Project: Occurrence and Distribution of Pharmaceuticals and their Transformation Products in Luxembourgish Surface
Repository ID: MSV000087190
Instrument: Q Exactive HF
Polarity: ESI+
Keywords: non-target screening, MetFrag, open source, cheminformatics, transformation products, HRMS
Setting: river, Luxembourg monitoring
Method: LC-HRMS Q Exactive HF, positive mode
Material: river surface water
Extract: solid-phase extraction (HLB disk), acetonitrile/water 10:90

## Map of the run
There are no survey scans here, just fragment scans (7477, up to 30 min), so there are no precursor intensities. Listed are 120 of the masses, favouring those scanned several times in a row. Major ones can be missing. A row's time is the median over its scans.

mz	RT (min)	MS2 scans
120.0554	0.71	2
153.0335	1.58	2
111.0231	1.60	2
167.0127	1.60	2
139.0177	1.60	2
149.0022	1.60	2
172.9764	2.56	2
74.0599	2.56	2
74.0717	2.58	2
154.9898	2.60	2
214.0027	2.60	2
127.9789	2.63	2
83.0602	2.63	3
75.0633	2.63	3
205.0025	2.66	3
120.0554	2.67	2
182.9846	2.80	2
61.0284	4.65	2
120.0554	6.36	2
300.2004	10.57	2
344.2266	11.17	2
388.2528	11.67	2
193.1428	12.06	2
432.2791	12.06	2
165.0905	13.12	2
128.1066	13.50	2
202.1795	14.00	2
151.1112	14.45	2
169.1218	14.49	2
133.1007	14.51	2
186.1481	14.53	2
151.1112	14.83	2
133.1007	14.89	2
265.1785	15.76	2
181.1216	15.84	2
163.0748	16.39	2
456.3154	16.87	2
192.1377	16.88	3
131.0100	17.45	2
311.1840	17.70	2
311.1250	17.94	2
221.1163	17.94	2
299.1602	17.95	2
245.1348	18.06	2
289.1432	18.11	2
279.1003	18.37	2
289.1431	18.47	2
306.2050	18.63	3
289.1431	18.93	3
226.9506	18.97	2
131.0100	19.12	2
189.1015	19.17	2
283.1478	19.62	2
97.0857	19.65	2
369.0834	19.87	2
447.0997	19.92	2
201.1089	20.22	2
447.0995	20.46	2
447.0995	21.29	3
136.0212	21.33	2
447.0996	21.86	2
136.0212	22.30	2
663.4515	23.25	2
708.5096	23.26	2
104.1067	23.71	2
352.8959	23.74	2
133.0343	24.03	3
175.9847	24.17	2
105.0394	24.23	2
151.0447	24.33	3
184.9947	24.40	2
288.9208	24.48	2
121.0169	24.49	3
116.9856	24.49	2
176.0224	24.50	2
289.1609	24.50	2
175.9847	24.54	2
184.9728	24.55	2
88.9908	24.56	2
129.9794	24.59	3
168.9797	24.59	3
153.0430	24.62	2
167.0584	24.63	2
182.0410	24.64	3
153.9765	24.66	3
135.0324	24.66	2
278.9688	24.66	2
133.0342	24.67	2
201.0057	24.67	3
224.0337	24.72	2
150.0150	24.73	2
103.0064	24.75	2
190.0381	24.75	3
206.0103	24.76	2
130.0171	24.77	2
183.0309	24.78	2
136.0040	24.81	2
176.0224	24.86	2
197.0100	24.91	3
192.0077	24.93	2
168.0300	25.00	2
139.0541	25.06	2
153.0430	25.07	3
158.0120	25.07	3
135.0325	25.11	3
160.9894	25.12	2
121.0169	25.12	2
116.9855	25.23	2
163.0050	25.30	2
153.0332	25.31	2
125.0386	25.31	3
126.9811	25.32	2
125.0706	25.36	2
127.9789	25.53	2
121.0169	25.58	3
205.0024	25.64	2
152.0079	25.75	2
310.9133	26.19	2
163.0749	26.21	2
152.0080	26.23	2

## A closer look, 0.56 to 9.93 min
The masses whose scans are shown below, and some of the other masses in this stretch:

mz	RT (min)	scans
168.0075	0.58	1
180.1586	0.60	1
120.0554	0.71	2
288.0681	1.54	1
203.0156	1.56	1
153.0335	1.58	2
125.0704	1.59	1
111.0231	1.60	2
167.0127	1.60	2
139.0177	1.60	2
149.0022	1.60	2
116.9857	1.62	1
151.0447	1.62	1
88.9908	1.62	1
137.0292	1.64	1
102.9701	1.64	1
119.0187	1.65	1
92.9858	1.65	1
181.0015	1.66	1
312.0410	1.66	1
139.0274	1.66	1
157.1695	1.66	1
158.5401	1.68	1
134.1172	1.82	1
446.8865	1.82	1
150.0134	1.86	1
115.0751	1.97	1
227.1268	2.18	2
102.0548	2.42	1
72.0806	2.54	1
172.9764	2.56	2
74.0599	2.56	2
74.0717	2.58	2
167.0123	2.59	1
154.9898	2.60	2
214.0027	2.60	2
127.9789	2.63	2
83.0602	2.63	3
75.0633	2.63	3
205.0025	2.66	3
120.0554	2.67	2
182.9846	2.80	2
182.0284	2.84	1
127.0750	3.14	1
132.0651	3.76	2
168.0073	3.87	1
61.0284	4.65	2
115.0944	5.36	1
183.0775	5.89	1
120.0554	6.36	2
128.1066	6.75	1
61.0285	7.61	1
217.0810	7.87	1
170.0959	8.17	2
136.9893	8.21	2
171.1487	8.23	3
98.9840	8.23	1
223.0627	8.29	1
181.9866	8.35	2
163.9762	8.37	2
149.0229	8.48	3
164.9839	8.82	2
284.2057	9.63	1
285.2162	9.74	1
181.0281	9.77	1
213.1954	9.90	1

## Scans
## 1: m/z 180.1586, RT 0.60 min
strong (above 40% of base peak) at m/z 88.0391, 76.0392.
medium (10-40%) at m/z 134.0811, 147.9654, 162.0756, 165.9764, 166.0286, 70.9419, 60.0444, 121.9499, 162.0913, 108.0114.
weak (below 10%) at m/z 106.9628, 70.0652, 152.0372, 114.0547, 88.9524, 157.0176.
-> No confident match or formula.

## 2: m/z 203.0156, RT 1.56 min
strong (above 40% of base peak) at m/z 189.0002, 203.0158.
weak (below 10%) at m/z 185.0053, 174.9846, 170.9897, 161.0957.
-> Reads as calcium adduct ion (CaC5H11N2O2S+). Confidence 0.80.

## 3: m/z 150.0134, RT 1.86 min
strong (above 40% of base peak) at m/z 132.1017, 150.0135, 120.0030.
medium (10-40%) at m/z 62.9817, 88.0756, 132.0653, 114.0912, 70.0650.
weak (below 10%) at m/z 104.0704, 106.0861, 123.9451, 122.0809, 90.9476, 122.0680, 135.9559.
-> Neutral losses: CH2O to 120.0030.

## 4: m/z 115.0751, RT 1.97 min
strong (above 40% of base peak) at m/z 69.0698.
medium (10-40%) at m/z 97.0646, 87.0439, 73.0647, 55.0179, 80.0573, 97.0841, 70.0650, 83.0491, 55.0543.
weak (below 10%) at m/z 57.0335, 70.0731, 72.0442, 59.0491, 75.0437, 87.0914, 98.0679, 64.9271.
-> Neutral losses: H2O to 97.0646, C2H4 to 87.0439, C2H2O to 73.0647, CH2O2 to 69.0698. Low-mass fragments fit 97.0646 C6H9O+, 87.0439 C4H7O2+, 83.0491 C5H7O+, 73.0647 C4H9O+, 72.0442 C3H6NO+, 70.0650 C4H8N+, 69.0698 C5H9+, 59.0491 C3H7O+, 57.0335 C3H5O+, 55.0543 C4H7+, 55.0179 C3H3O+.

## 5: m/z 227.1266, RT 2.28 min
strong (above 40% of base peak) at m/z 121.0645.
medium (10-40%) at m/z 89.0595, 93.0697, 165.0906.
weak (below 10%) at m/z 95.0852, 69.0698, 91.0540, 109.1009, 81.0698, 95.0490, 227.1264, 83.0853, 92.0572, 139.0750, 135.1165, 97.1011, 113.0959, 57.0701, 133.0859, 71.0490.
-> Likely formula C12H18O4 ([M+H]+, ion C12H19O4+). Confidence 0.81.
Chance of each structure for C12H18O4 [M+H]+: 2-[2-(2-phenoxyethoxy)ethoxy]ethanol, OCCOCCOCCOc1ccccc1 (0.43) | other (0.57)
Assigned peaks: 227.1264 = C12H19O4+ precursor | 165.0906 = C10H13O2+ loss of C2H6O2 | 121.0645 = C8H9O+ loss of C4H10O3 | 109.1009 = C8H13+ loss of C4H6O4 | 95.0852 = C7H11+ loss of C5H8O4 | 95.0490 = C6H7O+ loss of C6H12O3 | 93.0697 = C7H9+ loss of C5H10O4 | 91.0540 = C7H7+ loss of C5H12O4 | 89.0595 = C4H9O2+ loss of C8H10O2 | 83.0853 = C6H11+ loss of C6H8O4 | 81.0698 = C6H9+ loss of C6H10O4 | 69.0698 = C5H9+ loss of C7H10O4

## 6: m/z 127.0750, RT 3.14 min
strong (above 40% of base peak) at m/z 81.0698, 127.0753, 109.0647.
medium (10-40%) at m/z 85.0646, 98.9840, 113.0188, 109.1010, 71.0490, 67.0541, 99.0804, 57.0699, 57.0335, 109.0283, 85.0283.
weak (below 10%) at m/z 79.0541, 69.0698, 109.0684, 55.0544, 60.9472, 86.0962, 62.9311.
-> Likely formula C7H10O2 ([M+H]+, ion C7H11O2+). Confidence 0.86.
Chance of each structure for C7H10O2 [M+H]+: 5-methylhex-4-ene-2,3-dione, CC(=O)C(=O)C=C(C)C (0.12) | 2-oxohept-3-enal, CCCC=CC(=O)C=O (0.06) | CC1CC(C)C(=O)C1=O (0.06) | 2-methylhex-2-enedial, CC(C=O)=CCCC=O (0.05) | other (0.71)
Assigned peaks: 127.0753 = C7H11O2+ precursor | 109.0647 = C7H9O+ loss of H2O | 99.0804 = C6H11O+ loss of CO | 85.0646 = C5H9O+ loss of C2H2O | 85.0283 = C4H5O2+ loss of C3H6 | 81.0698 = C6H9+ loss of CH2O2 | 79.0541 = C6H7+ loss of CH4O2 | 71.0490 = C4H7O+ loss of C3H4O | 69.0698 = C5H9+ loss of C2H2O2 | 67.0541 = C5H7+ loss of C2H4O2 | 57.0699 = C4H9+ loss of C3H2O2 | 57.0335 = C3H5O+ loss of C4H6O | 55.0544 = C4H7+ loss of C3H4O2

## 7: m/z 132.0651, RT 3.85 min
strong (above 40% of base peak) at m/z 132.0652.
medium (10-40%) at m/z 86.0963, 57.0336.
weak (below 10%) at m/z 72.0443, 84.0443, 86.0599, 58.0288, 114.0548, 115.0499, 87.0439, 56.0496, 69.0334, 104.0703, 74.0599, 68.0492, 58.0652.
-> The ion is C5H10NO3+. Confidence 1.00.
Chance of each structure for C5H9NO3 [M+H]+: [2-(hydroxymethyl)-4,5-dihydro-1,3-oxazol-4-yl]methanol, OCC1=NC(CO)CO1 (0.05) | [4-(hydroxymethyl)-5H-1,3-oxazol-4-yl]methanol, OCC1(CO)COC=N1 (0.05) | other (0.90)
Assigned peaks: 132.0652 = C5H10NO3+ precursor | 114.0548 = C5H8NO2+ loss of H2O | 104.0703 = C4H10NO2+ loss of CO | 87.0439 = C4H7O2+ loss of CH3NO | 86.0599 = C4H8NO+ loss of CH2O2 | 84.0443 = C4H6NO+ loss of CH4O2 | 74.0599 = C3H8NO+ loss of C2H2O2 | 72.0443 = C3H6NO+ loss of C2H4O2 | 69.0334 = C4H5O+ loss of CH5NO2 | 58.0288 = C2H4NO+ loss of C3H6O2 | 57.0336 = C3H5O+ loss of C2H5NO2 | 56.0496 = C3H6N+ loss of C2H4O3

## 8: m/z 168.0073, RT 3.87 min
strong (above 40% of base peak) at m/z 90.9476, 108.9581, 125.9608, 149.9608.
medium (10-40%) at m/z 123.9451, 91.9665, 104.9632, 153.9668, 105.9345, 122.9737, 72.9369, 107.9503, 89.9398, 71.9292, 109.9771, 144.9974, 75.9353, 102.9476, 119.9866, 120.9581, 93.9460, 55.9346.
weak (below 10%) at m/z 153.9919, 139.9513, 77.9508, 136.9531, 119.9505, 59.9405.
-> Likely inorganic or metal-containing ion. Confidence 0.80.

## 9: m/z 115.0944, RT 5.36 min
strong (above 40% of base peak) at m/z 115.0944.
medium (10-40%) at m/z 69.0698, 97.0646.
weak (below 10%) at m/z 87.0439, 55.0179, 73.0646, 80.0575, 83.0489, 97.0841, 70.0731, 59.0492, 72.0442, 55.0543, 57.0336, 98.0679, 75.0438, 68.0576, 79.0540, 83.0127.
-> Neutral losses: H2O + NH3 to 80.0575.

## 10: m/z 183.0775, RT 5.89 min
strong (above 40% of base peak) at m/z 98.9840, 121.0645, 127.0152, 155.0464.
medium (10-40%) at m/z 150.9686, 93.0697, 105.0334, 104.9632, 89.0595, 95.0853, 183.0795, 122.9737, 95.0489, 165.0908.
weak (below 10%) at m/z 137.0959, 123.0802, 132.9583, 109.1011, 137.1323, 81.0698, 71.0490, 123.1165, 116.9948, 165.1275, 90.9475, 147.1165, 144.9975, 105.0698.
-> Tentatively Triethyl phosphate, CCOP(=O)(OCC)OCC or a related isomer (C6H15O4P, [M+H]+).

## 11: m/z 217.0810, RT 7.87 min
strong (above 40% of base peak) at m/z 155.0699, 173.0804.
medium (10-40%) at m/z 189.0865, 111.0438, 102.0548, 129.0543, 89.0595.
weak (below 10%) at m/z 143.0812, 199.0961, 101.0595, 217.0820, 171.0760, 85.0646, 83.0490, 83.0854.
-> Likely formula C8H12N2O5 ([M+H]+, ion C8H13N2O5+).

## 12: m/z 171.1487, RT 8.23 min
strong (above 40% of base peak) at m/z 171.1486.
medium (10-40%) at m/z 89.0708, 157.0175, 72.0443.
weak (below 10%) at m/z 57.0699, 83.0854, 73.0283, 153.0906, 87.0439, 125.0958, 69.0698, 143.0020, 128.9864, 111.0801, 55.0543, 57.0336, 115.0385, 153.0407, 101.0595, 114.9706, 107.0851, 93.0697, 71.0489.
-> Tentatively 3-Cyclohexyl-1,1-dimethylurea, CN(C)C(=O)NC1CCCCC1 or a related isomer (C9H18N2O, [M+H]+). Confidence 0.57.
Chance of each structure for C9H18N2O [M+H]+: 3-Cyclohexyl-1,1-dimethylurea, CN(C)C(=O)NC1CCCCC1 (0.29) | other (0.71)
Assigned peaks: 171.1486 = C9H19N2O+ precursor | 125.0958 = C8H13O+ loss of CH6N2 | 111.0801 = C7H11O+ loss of C2H8N2 | 89.0708 = C3H9N2O+ loss of C6H10 | 83.0854 = C6H11+ loss of C3H8N2O | 72.0443 = C3H6NO+ loss of C6H13N | 69.0698 = C5H9+ loss of C4H10N2O | 57.0699 = C4H9+ loss of C5H10N2O | 55.0543 = C4H7+ loss of C5H12N2O

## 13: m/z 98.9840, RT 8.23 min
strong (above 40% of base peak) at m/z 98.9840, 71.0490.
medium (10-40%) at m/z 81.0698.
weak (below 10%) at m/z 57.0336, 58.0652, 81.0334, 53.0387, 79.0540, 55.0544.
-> No annotation.

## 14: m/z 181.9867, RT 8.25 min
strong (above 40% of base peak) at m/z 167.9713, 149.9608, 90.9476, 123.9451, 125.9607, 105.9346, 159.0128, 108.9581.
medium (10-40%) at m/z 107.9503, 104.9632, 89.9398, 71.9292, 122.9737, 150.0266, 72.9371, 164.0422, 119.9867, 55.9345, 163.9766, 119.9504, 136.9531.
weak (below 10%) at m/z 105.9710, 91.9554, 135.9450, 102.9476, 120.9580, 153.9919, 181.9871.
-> Likely inorganic or metal-containing ion. Confidence 0.80.

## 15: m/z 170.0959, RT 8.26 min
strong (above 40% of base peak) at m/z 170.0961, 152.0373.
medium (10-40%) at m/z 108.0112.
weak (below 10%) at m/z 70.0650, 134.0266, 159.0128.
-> Reads as calcium adduct ion (CaC6H16N3+). Confidence 0.72.

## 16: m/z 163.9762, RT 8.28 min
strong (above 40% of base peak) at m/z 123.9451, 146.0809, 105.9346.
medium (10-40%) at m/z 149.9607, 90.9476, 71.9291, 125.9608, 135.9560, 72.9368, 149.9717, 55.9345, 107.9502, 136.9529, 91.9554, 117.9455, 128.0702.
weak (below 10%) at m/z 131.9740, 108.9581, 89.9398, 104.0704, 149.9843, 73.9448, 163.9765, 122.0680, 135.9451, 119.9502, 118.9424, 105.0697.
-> Likely inorganic or metal-containing ion. Confidence 0.80.

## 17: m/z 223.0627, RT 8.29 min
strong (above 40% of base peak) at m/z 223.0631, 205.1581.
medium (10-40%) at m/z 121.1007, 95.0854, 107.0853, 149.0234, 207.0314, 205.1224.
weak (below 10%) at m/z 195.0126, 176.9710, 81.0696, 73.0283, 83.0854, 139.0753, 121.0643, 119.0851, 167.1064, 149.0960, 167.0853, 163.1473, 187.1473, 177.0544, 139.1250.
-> Low-mass fragments fit 121.0643 C8H9O+, 119.0851 C9H11+, 107.0853 C8H11+, 95.0854 C7H11+, 83.0854 C6H11+, 81.0696 C6H9+, 73.0283 C3H5O2+.

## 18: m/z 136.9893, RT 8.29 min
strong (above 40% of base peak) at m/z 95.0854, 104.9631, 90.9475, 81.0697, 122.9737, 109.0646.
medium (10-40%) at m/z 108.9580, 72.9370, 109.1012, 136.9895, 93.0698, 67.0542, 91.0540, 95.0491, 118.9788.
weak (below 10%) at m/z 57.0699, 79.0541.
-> Reads as iron adduct ion (FeC2H9O3+). Confidence 0.97.

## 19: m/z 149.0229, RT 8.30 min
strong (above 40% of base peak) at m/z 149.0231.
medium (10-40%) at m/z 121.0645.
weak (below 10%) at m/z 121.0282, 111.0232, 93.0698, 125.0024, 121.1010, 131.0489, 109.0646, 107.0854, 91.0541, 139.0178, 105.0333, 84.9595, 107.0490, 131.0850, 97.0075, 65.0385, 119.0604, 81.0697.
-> The ion is C8H5O3+. This scan alone may not settle the call.

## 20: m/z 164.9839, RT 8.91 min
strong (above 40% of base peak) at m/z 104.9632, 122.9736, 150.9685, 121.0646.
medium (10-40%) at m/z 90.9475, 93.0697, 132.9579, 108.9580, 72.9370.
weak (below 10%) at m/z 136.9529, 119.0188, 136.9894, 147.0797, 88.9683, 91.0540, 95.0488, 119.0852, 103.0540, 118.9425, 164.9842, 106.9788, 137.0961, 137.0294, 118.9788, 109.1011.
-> Reads as iron adduct ion (FeC3H9O4+). Confidence 0.97.

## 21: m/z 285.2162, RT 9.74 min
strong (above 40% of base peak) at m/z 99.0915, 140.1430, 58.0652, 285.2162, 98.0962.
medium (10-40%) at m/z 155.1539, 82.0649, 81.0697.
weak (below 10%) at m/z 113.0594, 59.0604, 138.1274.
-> Ion formula probably C15H29N2O3+. Confidence 0.65.
Assigned peaks: 285.2162 = C15H29N2O3+ precursor | 155.1539 = C9H19N2+ loss of C6H10O3 | 140.1430 = C9H18N+ loss of C6H11NO3 | 113.0594 = C6H9O2+ loss of C9H20N2O | 99.0915 = C5H11N2+ loss of C10H18O3 | 98.0962 = C6H12N+ loss of C9H17NO3 | 82.0649 = C5H8N+ | 81.0697 = C6H9+ | 59.0604 = C2H7N2+ | 58.0652 = C3H8N+

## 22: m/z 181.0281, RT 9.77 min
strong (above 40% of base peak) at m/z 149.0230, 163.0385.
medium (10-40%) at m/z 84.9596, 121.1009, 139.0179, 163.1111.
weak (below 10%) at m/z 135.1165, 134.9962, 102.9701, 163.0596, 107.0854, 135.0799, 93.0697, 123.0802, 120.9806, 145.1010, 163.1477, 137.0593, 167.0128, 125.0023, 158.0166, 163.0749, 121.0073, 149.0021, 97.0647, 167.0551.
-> Neutral losses: C2H2O to 139.0179.

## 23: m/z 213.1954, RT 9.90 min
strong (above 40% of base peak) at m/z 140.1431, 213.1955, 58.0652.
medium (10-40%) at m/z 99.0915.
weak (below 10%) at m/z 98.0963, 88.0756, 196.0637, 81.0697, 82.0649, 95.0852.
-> Ion formula probably C12H25N2O+. Confidence 0.65.
Assigned peaks: 213.1955 = C12H25N2O+ precursor | 140.1431 = C9H18N+ loss of C3H7NO | 99.0915 = C5H11N2+ loss of C7H14O | 98.0963 = C6H12N+ loss of C6H13NO | 88.0756 = C4H10NO+ loss of C8H15N | 81.0697 = C6H9+ loss of C6H16N2O | 58.0652 = C3H8N+ loss of C9H17NO

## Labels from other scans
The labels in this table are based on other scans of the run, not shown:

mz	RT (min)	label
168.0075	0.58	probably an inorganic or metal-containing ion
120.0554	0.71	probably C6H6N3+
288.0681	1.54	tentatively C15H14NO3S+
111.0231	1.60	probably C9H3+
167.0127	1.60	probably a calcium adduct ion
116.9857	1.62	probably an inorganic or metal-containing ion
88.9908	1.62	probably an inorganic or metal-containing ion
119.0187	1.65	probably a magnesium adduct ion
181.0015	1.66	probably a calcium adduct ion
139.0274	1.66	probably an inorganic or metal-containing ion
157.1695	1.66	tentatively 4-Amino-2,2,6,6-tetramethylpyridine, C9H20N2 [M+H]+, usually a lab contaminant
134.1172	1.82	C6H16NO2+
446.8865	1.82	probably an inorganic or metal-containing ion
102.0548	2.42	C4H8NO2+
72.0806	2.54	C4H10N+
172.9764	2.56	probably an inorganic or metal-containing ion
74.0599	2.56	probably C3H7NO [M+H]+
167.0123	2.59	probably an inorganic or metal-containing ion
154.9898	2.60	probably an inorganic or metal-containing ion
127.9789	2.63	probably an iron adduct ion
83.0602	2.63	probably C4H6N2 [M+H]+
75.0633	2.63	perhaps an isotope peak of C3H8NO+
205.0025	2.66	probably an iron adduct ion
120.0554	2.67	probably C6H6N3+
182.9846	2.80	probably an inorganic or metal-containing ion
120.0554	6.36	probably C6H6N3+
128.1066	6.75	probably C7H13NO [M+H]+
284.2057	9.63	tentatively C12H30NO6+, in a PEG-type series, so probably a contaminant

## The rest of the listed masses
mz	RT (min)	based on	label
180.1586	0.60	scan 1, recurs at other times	unknown (perhaps background, or a peak's tail)
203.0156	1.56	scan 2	probably a calcium adduct ion
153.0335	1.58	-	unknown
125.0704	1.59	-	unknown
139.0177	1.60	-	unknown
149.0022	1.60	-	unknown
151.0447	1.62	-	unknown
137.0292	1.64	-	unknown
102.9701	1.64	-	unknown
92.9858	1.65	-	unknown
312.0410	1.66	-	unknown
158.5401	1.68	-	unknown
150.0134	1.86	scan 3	unknown
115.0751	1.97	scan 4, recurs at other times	unknown (perhaps background, or a peak's tail)
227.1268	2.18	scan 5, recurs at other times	probably C12H18O4 [M+H]+ (perhaps background, or a peak's tail)
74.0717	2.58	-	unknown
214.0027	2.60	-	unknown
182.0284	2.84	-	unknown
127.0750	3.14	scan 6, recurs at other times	probably C7H10O2 [M+H]+ (perhaps background, or a peak's tail)
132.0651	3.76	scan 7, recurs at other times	C5H10NO3+ (perhaps background, or a peak's tail)
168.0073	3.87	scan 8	probably an inorganic or metal-containing ion
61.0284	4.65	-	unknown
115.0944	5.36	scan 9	unknown
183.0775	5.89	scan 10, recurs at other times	tentatively Triethyl phosphate or an isomer, C6H15O4P [M+H]+, usually a lab contaminant (perhaps background, or a peak's tail)
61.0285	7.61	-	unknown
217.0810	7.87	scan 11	probably C8H12N2O5 [M+H]+
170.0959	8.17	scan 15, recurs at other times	probably a calcium adduct ion (perhaps background, or a peak's tail)
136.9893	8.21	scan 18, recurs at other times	probably an iron adduct ion (perhaps background, or a peak's tail)
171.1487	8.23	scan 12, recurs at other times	tentatively 3-Cyclohexyl-1,1-dimethylurea or an isomer, C9H18N2O [M+H]+ (perhaps background, or a peak's tail)
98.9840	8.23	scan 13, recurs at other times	unknown (perhaps background, or a peak's tail)
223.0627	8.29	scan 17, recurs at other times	unknown (perhaps background, or a peak's tail)
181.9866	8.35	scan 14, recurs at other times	probably an inorganic or metal-containing ion (perhaps background, or a peak's tail)
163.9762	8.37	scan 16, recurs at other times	probably an inorganic or metal-containing ion (perhaps background, or a peak's tail)
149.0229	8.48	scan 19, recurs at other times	probably C8H5O3+ (perhaps background, or a peak's tail)
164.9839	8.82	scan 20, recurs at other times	probably an iron adduct ion (perhaps background, or a peak's tail)
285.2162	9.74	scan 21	tentatively C15H29N2O3+
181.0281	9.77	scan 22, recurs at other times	unknown (perhaps background, or a peak's tail)
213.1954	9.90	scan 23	tentatively C12H25N2O+